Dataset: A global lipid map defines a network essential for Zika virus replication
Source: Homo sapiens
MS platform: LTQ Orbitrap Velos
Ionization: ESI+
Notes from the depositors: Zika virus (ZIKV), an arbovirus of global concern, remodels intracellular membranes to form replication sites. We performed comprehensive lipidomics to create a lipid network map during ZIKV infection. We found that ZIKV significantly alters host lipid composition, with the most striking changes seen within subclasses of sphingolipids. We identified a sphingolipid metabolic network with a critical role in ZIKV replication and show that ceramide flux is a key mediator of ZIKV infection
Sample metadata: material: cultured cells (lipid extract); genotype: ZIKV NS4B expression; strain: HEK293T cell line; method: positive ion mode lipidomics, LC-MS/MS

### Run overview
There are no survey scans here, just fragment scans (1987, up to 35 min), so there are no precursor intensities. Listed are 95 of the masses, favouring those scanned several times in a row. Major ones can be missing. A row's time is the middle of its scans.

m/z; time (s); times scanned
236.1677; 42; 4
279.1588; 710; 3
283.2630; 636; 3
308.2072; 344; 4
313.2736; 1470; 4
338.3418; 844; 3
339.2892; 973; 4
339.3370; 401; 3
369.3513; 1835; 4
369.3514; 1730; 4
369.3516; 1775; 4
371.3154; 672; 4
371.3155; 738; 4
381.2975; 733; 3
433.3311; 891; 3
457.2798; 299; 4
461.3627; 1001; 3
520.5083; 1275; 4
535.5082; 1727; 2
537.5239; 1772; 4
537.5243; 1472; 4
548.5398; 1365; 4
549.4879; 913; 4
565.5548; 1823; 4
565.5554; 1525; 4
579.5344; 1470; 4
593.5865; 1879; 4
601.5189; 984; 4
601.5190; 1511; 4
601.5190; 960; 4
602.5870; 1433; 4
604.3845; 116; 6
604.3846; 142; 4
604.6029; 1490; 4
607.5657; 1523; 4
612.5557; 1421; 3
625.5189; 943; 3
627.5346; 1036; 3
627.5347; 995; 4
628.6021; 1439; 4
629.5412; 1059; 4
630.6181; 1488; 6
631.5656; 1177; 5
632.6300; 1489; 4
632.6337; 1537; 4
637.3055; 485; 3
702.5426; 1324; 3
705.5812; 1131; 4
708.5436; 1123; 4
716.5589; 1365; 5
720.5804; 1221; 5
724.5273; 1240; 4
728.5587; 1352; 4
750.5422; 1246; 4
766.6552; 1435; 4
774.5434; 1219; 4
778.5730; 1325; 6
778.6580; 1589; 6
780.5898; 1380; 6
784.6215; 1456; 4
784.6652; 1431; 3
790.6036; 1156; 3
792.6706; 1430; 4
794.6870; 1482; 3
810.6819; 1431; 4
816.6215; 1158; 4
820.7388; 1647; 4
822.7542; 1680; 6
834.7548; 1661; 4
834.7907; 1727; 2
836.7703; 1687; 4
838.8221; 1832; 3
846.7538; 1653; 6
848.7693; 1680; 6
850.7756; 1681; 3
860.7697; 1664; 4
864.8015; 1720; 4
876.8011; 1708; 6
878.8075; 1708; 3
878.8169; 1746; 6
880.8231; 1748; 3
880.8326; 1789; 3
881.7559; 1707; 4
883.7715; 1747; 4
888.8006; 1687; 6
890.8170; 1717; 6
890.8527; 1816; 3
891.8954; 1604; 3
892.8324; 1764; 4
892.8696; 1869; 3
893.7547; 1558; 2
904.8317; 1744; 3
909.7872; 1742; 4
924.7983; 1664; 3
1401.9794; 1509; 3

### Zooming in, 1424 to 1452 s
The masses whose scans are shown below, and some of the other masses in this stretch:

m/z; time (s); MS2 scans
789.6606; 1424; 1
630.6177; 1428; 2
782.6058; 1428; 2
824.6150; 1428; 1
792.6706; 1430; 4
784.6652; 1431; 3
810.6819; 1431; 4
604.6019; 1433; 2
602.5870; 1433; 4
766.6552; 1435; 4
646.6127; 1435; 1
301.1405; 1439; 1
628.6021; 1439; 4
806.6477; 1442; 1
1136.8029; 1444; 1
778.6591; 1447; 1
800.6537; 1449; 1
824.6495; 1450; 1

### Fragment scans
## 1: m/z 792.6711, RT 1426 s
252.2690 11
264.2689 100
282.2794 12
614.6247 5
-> Probably HexCer 42:2;O2, C48H91NO8, as [M+H-H2O]+.
Fragment ions:
m/z 614.6247 C42H80NO+
m/z 282.2794 C18H36NO+
m/z 264.2689 C18H34N+
m/z 252.2690 C17H34N+

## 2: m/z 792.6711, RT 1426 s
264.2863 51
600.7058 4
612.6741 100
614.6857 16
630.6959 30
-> The ion is C48H90NO7+. A better scan would help confirm this.

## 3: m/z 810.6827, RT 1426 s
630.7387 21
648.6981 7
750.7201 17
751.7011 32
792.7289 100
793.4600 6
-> The ion is C48H92NO8+. A better scan would help confirm this. Much of the strong signal is not assigned to this ion.

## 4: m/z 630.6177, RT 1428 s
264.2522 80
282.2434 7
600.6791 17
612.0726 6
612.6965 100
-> The ion is C42H80NO2+. A better scan would help confirm this. Much of the strong signal is not assigned to this ion.

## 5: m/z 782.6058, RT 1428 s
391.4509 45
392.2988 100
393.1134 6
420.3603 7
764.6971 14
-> The ion is C45H85NO7P+. A better scan would help confirm this.

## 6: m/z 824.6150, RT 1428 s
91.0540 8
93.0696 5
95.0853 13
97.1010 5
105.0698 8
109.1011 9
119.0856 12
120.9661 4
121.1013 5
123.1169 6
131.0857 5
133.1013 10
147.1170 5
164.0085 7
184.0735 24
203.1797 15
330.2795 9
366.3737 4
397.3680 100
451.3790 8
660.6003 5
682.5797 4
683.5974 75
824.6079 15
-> The ion is C47H87NO8P+.
Fragment ions:
m/z 824.6079 precursor
m/z 683.5974 C45H79O4+
m/z 682.5797 C44H76NO4+
m/z 451.3790 C28H51O4+
m/z 397.3680 C25H49O3+
m/z 366.3737 C24H48NO+
m/z 330.2795 C22H36NO+
m/z 203.1797 C15H23+
m/z 184.0735 C5H15NO4P+
m/z 147.1170 C11H15+
m/z 133.1013 C10H13+
m/z 131.0857 C10H11+
m/z 123.1169 C9H15+
m/z 121.1013 C9H13+
m/z 119.0856 C9H11+
m/z 109.1011 C8H13+
m/z 105.0698 C8H9+
m/z 97.1010 C7H13+
m/z 95.0853 C7H11+
m/z 93.0696 C7H9+
m/z 91.0540 C7H7+

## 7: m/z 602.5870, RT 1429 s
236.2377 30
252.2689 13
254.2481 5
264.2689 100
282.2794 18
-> Cer 18:1;O2/22:1, C40H77NO3, [M+H-H2O]+; ceramide by its class-specific fragments.
Fragment ions:
m/z 282.2794 C18H36NO+
m/z 264.2689 C18H34N+
m/z 254.2481 C16H32NO+
m/z 252.2689 C17H34N+
m/z 236.2377 C16H30N+

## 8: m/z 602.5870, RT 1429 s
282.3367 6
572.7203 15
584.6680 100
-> Likely inorganic or metal-containing ion.

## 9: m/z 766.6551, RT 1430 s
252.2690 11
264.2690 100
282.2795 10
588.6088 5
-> Likely formula C46H89NO8 ([M+H-H2O]+, ion C46H88NO7+). Likely class: Sphingolipids.
Fragment ions:
m/z 588.6088 C40H78NO+
m/z 282.2795 C18H36NO+
m/z 264.2690 C18H34N+
m/z 252.2690 C17H34N+

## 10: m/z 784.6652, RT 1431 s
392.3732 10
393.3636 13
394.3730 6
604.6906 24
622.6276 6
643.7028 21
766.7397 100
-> The ion is C46H90NO8+. A better scan would help confirm this. Much of the strong signal is not assigned to this ion.

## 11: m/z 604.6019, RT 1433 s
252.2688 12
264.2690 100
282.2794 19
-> Level 3: Cer 18:1;O2/22:0 | C40H79NO3 | [M+H-H2O]+. Double-bond positions are not determined.
Fragment ions:
m/z 282.2794 C18H36NO+
m/z 264.2690 C18H34N+
m/z 252.2688 C17H34N+

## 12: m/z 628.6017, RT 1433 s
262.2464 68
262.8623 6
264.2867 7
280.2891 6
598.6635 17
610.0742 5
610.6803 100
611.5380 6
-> The ion is C42H78NO2+. A better scan would help confirm this. Much of the strong signal is not assigned to this ion.

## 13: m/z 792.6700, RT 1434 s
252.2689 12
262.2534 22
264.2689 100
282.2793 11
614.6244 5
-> Probably HexCer 42:2;O2, C48H91NO8, as [M+H-H2O]+.
Fragment ions:
m/z 614.6244 C42H80NO+
m/z 282.2793 C18H36NO+
m/z 264.2689 C18H34N+
m/z 262.2534 C18H32N+
m/z 252.2689 C17H34N+

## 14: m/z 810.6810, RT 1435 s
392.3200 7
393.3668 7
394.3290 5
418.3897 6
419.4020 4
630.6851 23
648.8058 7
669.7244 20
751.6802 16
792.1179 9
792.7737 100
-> The ion is C48H92NO8+. A better scan would help confirm this. Much of the strong signal is not assigned to this ion.

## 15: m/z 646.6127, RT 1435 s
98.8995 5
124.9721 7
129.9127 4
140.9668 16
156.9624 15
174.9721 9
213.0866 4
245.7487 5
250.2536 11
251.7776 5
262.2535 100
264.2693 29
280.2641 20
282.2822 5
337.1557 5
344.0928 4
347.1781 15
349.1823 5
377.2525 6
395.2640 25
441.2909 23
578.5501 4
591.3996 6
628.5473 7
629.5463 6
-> Tentatively the lipid Cer 42:3;O2 (C42H79NO3, [M+H]+). Another ion of the same compound would help confirm this.
Fragment ions:
m/z 578.5501 C37H72NO3+ (C5H8 lost)
m/z 280.2641 C18H34NO+
m/z 264.2693 C18H34N+
m/z 262.2535 C18H32N+
m/z 250.2536 C17H32N+

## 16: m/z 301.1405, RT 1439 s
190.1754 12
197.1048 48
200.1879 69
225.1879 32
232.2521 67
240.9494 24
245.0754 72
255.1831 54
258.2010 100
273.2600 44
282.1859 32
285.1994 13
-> The ion is C16H22NaO4+. Another ion of the same compound would help confirm this. Much of the strong signal is not assigned to this ion.

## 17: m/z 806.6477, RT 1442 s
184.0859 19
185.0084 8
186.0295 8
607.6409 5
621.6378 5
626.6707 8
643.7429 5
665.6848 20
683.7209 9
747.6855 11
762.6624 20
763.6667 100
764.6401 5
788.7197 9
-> Ion formula probably C46H89NNaO8+. Another ion of the same compound would help confirm this.

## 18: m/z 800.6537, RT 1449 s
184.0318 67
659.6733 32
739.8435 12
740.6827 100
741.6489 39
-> Ion formula probably C46H91NO7P+. A better scan would help confirm this.

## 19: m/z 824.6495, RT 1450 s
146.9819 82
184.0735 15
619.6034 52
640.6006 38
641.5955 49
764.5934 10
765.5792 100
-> Ion formula probably C46H92NNaO7P+.
Fragment ions:
m/z 765.5792 C43H83NaO7P+ (C3H9N lost)
m/z 764.5934 C43H84NNaO6P+ (C3H8O lost)
m/z 640.6006 C41H79NNaO2+
m/z 619.6034 C41H79O3+
m/z 146.9819 C2H5NaO4P+

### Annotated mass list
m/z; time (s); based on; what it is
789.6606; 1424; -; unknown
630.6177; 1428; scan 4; probably C42H80NO2+ (the spectrum may be mixed)
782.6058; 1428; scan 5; probably C45H85NO7P+
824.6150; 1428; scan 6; C47H87NO8P+
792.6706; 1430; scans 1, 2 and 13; likely HexCer 42:2;O2, C48H91NO8 [M+H-H2O]+
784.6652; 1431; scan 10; probably C46H90NO8+ (the spectrum may be mixed)
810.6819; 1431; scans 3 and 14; probably C48H92NO8+ (the spectrum may be mixed)
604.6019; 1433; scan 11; Cer 18:1;O2/22:0, C40H79NO3 [M+H-H2O]+
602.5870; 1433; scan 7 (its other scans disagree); Cer 18:1;O2/22:1, C40H77NO3 [M+H-H2O]+
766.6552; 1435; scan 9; probably C46H89NO8 [M+H-H2O]+
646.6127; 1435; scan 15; tentatively Cer 42:3;O2, C42H79NO3 [M+H]+
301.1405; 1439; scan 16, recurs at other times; probably C16H22NaO4+ (the spectrum may be mixed) (perhaps background, or a peak's tail)
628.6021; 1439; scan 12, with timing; probably [M+H-H2O]+ of the molecule that gives 646.6127 (tentatively Cer 42:3;O2)
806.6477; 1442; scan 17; tentatively C46H89NNaO8+
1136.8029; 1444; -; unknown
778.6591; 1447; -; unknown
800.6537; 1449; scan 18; tentatively C46H91NO7P+
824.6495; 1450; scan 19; tentatively C46H92NNaO7P+

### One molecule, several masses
- At 1435 s, 2 masses probably come from one molecule, tentatively Cer 42:3;O2 (C42H79NO3): 646.6127 [M+H]+ and 628.6021 [M+H-H2O]+.